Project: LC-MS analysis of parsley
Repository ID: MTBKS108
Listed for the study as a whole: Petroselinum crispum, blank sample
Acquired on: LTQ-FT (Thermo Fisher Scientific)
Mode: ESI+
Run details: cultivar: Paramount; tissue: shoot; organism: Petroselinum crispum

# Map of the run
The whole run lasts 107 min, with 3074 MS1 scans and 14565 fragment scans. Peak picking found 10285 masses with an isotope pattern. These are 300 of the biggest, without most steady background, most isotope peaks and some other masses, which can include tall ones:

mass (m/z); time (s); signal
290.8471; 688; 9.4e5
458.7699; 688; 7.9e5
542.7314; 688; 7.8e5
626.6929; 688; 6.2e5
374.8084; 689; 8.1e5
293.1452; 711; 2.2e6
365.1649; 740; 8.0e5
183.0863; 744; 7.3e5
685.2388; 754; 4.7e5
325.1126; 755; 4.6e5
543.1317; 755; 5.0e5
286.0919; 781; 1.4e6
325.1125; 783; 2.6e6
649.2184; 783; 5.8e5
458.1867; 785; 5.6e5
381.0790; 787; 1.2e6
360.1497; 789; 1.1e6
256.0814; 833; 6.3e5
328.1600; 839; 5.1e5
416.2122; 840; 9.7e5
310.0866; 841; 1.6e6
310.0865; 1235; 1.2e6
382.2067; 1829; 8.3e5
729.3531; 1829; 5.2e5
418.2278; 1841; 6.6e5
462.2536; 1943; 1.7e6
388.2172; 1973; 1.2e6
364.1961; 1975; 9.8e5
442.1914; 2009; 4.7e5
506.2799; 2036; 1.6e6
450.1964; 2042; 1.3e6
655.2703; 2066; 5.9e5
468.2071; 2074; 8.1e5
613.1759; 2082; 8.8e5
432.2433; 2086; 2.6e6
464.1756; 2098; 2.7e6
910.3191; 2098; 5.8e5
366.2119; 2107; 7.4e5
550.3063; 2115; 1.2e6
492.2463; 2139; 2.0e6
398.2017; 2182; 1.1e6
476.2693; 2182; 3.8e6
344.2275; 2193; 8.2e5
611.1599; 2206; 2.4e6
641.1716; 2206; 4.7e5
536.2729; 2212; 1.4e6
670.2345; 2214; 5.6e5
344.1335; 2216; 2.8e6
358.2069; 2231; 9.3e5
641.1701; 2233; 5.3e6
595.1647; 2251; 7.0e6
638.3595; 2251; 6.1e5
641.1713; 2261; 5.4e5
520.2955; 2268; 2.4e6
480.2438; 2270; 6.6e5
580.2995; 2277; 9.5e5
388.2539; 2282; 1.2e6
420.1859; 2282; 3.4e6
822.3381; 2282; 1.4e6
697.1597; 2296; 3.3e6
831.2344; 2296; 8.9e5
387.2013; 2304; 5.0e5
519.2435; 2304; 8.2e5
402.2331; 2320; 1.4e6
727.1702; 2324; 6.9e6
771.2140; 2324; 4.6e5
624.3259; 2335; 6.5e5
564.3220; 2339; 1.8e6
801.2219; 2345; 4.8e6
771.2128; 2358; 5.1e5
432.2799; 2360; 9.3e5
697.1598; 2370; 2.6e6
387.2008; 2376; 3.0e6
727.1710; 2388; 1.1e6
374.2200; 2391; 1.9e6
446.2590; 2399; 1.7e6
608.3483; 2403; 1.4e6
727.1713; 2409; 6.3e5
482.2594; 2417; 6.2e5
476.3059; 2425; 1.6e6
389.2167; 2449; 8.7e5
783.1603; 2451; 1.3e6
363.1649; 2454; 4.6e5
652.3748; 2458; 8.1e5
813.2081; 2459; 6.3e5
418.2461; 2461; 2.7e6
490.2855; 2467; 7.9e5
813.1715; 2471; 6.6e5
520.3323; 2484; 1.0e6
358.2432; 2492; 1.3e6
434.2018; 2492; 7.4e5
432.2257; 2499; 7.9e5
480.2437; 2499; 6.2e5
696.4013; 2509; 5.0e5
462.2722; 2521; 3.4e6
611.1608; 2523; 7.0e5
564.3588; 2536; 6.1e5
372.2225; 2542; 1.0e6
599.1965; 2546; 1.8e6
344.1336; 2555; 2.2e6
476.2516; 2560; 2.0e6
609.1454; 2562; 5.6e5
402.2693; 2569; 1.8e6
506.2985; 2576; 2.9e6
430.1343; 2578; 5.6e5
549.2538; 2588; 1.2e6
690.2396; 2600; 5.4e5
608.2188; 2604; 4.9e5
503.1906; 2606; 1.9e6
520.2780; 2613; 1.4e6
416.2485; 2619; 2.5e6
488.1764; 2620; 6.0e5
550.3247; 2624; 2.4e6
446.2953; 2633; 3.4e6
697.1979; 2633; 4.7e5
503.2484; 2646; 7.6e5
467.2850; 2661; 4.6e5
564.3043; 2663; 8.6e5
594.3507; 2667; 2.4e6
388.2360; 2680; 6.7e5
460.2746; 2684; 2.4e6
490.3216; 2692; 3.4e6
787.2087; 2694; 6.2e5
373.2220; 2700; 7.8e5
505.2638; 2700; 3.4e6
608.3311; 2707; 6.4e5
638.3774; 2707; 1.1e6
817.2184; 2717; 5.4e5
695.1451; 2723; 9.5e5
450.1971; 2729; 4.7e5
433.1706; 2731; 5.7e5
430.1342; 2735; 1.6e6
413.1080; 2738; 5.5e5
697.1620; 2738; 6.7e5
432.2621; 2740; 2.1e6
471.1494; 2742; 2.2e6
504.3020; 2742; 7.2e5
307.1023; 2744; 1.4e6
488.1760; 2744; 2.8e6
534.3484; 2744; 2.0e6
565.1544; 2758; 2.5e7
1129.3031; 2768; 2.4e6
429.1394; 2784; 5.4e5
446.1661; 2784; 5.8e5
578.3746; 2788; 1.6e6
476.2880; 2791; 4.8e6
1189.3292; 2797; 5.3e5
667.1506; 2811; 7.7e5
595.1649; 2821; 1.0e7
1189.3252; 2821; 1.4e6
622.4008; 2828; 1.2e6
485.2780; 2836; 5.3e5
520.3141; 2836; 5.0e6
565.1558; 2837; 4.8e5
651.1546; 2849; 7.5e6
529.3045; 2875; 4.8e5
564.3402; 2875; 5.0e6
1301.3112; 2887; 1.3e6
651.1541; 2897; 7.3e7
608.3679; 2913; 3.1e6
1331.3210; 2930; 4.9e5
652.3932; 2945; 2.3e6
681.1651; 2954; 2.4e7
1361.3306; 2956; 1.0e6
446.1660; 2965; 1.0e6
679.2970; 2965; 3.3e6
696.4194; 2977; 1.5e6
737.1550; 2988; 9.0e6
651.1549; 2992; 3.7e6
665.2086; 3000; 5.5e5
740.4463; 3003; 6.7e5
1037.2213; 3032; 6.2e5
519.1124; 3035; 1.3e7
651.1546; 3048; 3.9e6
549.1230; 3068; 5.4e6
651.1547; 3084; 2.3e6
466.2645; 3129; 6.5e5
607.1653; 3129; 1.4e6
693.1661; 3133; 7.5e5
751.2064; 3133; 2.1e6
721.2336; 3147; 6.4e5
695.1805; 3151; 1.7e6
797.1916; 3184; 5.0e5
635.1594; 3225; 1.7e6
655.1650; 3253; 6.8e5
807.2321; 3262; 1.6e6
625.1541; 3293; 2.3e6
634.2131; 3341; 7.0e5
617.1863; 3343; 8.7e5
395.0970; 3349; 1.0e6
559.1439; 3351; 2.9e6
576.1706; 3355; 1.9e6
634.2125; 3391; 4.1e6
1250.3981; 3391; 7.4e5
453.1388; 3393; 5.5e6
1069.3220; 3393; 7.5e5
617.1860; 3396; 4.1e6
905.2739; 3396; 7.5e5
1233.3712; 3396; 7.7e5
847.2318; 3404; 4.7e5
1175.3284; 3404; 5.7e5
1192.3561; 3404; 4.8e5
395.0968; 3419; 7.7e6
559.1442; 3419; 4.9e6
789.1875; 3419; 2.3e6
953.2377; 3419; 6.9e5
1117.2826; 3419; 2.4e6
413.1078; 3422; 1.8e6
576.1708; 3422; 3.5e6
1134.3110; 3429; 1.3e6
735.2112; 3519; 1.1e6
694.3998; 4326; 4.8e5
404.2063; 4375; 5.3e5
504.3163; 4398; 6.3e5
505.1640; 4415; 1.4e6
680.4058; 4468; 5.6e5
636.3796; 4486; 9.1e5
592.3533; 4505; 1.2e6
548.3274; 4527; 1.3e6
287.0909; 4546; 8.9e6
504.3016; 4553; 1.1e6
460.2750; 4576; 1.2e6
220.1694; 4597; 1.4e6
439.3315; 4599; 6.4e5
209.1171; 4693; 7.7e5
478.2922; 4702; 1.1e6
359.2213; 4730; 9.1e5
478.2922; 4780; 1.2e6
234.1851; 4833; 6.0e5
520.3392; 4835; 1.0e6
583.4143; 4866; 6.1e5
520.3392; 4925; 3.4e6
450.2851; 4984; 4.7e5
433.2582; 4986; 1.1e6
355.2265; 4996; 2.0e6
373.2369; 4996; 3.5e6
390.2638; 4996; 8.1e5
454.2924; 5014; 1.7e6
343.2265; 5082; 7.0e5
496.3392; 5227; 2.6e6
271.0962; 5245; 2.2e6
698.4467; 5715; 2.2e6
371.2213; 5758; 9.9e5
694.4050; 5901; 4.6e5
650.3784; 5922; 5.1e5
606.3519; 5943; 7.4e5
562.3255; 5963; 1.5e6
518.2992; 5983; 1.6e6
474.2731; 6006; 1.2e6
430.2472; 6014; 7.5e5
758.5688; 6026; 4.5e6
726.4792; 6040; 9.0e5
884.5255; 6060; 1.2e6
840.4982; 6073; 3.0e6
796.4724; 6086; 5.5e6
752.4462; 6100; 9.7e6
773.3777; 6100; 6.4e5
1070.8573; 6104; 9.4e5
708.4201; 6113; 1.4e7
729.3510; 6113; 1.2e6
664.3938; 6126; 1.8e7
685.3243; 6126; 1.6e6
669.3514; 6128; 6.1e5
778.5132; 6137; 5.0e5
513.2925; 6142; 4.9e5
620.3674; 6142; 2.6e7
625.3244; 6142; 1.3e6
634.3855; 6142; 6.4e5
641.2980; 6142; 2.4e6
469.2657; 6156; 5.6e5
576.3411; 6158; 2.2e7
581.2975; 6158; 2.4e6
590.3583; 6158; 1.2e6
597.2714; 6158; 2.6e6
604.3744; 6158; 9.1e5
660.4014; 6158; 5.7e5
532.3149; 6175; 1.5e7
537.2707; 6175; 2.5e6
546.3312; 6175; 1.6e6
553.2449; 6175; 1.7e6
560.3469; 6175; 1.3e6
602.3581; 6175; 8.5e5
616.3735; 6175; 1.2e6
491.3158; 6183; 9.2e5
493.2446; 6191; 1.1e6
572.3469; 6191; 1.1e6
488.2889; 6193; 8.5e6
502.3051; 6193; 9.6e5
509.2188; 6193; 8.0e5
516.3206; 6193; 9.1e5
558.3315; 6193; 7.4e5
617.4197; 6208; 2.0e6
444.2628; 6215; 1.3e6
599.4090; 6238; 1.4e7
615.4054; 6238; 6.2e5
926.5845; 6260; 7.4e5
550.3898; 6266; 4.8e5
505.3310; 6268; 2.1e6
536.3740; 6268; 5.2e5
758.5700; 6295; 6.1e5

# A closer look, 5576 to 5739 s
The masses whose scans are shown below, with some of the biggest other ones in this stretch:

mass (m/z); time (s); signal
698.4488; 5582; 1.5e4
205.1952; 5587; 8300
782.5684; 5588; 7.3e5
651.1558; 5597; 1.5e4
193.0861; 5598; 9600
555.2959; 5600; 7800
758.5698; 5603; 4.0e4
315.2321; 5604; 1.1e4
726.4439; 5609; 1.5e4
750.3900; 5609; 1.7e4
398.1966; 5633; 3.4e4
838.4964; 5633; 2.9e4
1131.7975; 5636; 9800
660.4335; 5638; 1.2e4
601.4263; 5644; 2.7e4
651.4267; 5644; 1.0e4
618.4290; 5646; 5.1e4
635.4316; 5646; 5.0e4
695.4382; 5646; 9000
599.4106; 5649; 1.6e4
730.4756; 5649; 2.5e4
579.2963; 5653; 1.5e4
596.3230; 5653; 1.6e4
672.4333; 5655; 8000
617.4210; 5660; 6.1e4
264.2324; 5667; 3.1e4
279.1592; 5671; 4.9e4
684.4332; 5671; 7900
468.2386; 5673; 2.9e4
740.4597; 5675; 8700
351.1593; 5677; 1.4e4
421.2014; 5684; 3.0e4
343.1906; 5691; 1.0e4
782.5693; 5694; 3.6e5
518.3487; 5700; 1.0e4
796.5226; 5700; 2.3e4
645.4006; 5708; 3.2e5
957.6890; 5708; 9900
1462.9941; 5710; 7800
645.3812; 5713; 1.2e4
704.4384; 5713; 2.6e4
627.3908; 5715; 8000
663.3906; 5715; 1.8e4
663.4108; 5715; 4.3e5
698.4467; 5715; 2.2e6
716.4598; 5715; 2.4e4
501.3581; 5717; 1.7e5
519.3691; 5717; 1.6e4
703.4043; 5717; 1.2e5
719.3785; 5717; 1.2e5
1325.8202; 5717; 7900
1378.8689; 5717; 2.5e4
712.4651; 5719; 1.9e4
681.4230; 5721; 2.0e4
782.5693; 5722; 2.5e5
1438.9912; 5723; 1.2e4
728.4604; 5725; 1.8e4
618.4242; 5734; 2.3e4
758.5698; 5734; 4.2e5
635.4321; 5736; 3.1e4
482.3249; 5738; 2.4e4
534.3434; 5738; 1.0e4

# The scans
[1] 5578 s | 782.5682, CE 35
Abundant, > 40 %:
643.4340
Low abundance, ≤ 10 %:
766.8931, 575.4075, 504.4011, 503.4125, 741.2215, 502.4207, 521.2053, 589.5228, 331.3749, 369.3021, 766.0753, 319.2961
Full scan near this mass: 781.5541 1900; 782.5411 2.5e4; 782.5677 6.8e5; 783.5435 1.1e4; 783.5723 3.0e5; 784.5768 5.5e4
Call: Best ion formula, uncertain: C44H81NO8P+. Confidence 0.57.

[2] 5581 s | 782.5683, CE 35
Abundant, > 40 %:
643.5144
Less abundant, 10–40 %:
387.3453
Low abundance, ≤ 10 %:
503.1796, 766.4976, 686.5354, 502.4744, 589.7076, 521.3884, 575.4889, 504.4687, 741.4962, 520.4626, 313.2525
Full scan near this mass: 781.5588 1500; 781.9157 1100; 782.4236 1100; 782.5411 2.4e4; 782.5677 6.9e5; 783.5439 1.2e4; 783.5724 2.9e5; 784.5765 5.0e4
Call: Best ion formula, uncertain: C44H81NO8P+.

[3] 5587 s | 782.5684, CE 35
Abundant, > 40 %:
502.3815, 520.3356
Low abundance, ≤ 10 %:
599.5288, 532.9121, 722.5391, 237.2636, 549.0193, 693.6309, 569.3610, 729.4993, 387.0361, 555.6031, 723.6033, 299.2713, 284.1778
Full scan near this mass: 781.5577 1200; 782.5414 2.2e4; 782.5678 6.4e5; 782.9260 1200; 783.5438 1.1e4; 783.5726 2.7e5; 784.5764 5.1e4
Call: A weak lead: PC 36:4, C44H80NO8P, [M+H]+. This scan alone may not settle the call. Confidence 0.69.

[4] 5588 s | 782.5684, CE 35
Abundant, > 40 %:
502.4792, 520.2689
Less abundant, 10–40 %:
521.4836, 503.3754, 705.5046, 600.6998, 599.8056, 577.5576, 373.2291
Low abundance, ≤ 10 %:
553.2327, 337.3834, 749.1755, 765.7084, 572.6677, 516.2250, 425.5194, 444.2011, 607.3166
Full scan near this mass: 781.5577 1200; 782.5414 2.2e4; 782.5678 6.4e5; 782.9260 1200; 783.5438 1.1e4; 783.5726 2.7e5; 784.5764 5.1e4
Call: Best ion formula, uncertain: C44H81NO8P+.

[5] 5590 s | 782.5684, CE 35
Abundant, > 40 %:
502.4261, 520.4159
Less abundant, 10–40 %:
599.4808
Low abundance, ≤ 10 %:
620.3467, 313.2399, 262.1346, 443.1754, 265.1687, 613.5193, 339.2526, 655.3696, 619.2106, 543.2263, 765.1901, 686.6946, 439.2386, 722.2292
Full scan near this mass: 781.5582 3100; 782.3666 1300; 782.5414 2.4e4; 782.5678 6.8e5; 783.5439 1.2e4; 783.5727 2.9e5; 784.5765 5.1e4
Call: Likely the lipid PC 36:4 (C44H80NO8P, [M+H]+). Confidence 0.74.

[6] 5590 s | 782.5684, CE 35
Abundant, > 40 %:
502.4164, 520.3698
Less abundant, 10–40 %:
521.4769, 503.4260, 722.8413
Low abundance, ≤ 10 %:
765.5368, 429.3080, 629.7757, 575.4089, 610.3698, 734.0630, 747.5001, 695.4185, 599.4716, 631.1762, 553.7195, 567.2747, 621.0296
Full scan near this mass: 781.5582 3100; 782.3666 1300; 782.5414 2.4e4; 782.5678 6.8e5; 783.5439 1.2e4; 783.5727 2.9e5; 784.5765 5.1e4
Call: A weak lead: PC 36:4, C44H80NO8P, [M+H]+. This scan alone may not settle the call. Confidence 0.69.

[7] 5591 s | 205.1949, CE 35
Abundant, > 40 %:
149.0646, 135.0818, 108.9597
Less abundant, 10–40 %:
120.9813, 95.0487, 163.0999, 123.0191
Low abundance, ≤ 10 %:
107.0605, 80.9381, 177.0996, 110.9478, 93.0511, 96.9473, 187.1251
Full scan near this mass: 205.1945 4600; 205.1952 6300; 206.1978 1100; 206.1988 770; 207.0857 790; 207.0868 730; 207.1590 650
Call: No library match. No formula scored well.

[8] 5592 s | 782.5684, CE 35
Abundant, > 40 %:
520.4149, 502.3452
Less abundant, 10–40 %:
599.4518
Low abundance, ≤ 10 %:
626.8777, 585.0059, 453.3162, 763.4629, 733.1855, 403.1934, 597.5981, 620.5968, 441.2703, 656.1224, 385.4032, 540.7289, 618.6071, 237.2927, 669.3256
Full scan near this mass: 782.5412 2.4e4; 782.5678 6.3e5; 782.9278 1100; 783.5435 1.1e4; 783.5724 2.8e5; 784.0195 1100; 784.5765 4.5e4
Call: A weak lead: PC 36:4, C44H80NO8P, [M+H]+. This scan alone may not settle the call. Confidence 0.69.

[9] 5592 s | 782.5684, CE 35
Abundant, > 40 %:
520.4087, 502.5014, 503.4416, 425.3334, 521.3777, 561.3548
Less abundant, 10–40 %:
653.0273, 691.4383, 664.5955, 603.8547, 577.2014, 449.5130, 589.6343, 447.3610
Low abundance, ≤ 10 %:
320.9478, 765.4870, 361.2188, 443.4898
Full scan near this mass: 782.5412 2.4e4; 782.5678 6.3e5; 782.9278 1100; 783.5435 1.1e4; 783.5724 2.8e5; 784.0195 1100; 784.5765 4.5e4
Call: Best ion formula, uncertain: C44H81NO8P+. This scan alone may not settle the call.

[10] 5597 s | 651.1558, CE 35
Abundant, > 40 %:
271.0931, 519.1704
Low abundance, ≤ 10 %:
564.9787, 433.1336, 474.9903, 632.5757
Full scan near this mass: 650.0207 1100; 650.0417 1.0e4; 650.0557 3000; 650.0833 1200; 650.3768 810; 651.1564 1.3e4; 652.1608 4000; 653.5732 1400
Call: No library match. Ranked ion formulas (unconfirmed): C37H26F3N2O4S+ 0.34.

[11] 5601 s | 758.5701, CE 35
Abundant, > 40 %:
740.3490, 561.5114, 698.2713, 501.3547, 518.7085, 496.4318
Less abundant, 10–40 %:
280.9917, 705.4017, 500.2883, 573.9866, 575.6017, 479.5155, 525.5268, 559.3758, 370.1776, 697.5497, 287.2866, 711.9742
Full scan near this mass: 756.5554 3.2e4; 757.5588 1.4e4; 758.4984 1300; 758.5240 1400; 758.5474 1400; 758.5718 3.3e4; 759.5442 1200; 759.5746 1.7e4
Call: Best ion formula, uncertain: C42H81NO8P+.

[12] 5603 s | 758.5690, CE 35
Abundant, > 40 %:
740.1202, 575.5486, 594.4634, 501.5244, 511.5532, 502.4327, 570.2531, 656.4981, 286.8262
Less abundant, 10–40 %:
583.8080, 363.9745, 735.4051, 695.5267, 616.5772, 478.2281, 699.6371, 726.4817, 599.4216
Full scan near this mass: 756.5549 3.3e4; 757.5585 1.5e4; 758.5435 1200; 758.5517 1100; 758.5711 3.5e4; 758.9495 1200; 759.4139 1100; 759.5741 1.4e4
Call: Best ion formula, uncertain: C42H81NO8P+. This scan alone may not settle the call. Some main peaks are unassigned, so the spectrum may be mixed.

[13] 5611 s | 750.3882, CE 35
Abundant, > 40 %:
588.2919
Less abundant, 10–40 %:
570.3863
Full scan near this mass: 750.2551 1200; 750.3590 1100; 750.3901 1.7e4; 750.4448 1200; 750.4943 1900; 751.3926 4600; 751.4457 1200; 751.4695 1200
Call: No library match. Ranked ion formulas (unconfirmed): C35H60NO16+ 0.13.

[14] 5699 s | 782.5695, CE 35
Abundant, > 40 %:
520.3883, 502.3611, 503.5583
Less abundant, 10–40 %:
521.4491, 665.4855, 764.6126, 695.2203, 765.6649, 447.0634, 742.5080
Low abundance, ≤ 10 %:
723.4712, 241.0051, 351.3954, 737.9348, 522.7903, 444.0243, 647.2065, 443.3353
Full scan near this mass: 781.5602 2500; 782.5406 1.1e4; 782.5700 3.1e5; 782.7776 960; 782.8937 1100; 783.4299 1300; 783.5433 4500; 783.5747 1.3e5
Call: Best ion formula, uncertain: C44H81NO8P+.

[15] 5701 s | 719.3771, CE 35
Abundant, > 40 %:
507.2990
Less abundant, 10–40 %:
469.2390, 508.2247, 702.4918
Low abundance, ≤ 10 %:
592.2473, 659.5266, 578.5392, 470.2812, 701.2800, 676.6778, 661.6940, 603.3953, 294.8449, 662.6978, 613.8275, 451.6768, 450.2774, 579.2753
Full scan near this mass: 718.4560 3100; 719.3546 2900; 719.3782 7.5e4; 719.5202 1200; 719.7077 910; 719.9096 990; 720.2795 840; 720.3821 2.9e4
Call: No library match. Ranked ion formulas (unconfirmed): C34H59N2O12S+ 0.09.

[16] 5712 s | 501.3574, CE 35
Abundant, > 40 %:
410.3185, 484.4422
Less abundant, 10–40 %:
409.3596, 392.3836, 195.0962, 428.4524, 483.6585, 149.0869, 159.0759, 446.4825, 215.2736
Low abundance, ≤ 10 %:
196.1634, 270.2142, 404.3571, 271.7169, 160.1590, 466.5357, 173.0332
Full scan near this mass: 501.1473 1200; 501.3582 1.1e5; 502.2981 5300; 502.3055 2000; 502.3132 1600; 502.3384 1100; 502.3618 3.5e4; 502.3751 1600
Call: Best ion formula, uncertain: C31H49O5+. Some main peaks are unassigned, so the spectrum may be mixed.

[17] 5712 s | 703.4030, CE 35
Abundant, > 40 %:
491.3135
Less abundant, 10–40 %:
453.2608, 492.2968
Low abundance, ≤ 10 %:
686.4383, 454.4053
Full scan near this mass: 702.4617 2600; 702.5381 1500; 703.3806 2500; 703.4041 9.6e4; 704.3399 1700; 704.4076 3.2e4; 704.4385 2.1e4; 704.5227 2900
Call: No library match. Ranked ion formulas (unconfirmed): C33H60N4O10P+ 0.26.

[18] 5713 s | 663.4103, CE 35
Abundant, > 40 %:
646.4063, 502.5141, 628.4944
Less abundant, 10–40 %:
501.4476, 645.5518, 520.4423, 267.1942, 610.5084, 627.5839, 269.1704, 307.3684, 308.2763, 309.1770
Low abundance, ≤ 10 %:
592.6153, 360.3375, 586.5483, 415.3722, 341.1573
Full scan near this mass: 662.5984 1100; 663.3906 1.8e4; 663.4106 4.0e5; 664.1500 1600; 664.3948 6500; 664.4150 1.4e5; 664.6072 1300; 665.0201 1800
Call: Best ion formula, uncertain: C37H59O10+. Some main peaks are unassigned, so the spectrum may be mixed.

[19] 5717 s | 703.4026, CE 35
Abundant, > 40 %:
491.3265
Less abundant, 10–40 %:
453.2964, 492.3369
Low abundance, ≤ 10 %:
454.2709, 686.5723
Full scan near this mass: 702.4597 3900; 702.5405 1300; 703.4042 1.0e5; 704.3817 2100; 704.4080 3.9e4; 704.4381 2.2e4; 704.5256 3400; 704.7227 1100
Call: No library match. Ranked ion formulas (unconfirmed): C37H60NaO11+ 0.72. If right, neutral C37H60O11, [M+Na]+.

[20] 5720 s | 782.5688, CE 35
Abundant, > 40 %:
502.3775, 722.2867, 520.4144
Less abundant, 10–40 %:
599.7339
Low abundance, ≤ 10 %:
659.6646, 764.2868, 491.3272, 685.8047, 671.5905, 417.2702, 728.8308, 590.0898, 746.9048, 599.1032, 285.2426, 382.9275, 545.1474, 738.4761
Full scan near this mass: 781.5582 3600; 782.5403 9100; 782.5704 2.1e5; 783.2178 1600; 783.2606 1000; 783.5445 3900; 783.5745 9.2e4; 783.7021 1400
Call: Likely the lipid PC 36:4 (C44H80NO8P, [M+H]+). Confidence 0.74.

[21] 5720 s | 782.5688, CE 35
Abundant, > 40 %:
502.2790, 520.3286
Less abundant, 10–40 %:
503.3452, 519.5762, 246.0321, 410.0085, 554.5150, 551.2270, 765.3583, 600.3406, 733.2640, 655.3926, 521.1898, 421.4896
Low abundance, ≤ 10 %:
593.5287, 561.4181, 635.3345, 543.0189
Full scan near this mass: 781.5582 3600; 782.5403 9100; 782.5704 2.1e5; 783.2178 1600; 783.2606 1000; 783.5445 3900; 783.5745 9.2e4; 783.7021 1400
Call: Best ion formula, uncertain: C44H81NO8P+. This scan alone may not settle the call. Some main peaks are unassigned, so the spectrum may be mixed.

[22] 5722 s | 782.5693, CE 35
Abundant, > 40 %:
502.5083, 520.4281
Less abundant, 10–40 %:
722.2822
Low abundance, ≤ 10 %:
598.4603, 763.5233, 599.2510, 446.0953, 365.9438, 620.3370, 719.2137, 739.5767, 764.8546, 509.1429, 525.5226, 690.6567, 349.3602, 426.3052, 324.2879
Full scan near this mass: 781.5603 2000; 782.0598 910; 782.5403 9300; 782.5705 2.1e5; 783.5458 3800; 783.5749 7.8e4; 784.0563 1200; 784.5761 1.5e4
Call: Best ion formula, uncertain: C44H81NO8P+.

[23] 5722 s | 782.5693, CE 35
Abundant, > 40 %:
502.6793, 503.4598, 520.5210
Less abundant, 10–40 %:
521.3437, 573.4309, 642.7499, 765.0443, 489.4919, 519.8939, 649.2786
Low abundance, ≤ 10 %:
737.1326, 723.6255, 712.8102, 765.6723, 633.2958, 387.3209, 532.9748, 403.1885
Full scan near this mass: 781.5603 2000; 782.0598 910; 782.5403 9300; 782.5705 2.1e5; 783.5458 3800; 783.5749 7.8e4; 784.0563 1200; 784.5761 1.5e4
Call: Best ion formula, uncertain: C44H81NO8P+.

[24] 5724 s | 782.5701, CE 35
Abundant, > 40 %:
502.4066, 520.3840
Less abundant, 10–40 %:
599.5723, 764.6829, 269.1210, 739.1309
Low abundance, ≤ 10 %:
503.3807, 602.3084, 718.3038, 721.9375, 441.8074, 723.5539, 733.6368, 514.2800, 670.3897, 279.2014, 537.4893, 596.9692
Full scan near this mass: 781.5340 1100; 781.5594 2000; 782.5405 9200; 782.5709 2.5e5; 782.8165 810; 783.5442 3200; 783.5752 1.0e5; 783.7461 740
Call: Best ion formula, uncertain: C44H81NO8P+.

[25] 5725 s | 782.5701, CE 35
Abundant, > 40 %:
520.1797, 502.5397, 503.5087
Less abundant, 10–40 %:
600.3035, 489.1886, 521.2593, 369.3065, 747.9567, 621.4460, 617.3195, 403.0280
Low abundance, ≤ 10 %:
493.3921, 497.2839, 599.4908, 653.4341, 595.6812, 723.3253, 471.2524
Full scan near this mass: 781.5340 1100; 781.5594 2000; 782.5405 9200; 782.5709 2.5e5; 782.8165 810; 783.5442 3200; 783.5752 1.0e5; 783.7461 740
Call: Best ion formula, uncertain: C44H81NO8P+. This scan alone may not settle the call. Some main peaks are unassigned, so the spectrum may be mixed.

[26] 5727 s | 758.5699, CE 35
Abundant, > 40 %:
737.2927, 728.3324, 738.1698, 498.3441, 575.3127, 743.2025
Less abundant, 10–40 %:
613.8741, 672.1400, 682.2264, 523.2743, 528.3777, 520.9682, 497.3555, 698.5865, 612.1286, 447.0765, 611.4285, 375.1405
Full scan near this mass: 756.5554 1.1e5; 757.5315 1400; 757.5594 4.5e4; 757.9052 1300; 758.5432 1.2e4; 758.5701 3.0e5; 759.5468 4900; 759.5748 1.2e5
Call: Best ion formula, uncertain: C42H81NO8P+. Some main peaks are unassigned, so the spectrum may be mixed.

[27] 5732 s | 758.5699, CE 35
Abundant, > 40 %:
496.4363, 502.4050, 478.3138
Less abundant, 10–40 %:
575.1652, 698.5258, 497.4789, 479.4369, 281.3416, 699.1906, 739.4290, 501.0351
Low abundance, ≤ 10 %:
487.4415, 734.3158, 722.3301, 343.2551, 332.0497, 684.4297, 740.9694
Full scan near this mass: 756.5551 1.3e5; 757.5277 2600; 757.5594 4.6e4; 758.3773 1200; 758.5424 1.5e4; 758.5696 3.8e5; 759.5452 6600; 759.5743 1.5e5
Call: Best ion formula, uncertain: C42H81NO8P+. This scan alone may not settle the call.

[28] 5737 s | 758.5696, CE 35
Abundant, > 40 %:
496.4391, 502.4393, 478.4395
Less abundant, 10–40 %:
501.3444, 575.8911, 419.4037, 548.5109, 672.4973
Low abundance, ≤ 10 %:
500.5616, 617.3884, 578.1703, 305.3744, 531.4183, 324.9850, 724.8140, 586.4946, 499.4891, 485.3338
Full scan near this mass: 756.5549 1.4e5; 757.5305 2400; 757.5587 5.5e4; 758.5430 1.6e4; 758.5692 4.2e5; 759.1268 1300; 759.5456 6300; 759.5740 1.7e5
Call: Best ion formula, uncertain: C42H81NO8P+. Confidence 0.66.

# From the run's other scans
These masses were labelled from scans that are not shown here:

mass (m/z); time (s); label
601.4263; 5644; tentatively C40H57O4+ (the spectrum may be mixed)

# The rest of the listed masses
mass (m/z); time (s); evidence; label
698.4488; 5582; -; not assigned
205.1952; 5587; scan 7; not assigned
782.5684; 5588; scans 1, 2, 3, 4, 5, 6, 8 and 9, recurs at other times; likely PC 36:4, C44H80NO8P [M+H]+ (perhaps background, or a peak's tail)
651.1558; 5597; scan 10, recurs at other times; not assigned (perhaps background, or a peak's tail)
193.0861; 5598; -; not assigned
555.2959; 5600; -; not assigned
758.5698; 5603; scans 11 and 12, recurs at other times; tentatively C42H81NO8P+ (perhaps background, or a peak's tail)
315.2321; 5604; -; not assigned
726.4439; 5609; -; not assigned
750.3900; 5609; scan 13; not assigned
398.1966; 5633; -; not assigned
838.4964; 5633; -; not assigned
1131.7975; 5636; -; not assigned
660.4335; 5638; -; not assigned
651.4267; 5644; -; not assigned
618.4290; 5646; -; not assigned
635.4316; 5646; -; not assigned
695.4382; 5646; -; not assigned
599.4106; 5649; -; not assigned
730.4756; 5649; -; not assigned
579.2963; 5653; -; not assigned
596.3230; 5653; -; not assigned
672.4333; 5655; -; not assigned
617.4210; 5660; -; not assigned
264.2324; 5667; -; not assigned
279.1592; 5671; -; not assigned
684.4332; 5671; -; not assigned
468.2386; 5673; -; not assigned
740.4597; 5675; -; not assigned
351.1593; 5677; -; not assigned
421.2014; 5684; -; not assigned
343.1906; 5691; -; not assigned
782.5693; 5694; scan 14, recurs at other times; tentatively C44H81NO8P+ (perhaps background, or a peak's tail)
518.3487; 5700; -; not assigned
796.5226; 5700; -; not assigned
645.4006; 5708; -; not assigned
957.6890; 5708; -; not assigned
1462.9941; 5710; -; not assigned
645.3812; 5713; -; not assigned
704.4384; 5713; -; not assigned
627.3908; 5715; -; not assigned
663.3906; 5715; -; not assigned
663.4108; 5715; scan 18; tentatively C37H59O10+ (the spectrum may be mixed)
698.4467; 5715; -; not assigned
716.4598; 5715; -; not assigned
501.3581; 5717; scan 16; tentatively C31H49O5+ (the spectrum may be mixed)
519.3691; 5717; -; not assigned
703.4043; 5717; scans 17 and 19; not assigned
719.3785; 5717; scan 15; not assigned
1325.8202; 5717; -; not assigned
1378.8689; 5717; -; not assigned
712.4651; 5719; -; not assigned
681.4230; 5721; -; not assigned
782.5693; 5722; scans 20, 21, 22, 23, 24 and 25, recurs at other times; likely PC 36:4, C44H80NO8P [M+H]+ (perhaps background, or a peak's tail)
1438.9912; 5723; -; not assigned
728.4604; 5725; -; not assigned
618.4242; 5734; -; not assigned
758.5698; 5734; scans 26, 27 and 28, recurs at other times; tentatively C42H81NO8P+ (the spectrum may be mixed) (perhaps background, or a peak's tail)
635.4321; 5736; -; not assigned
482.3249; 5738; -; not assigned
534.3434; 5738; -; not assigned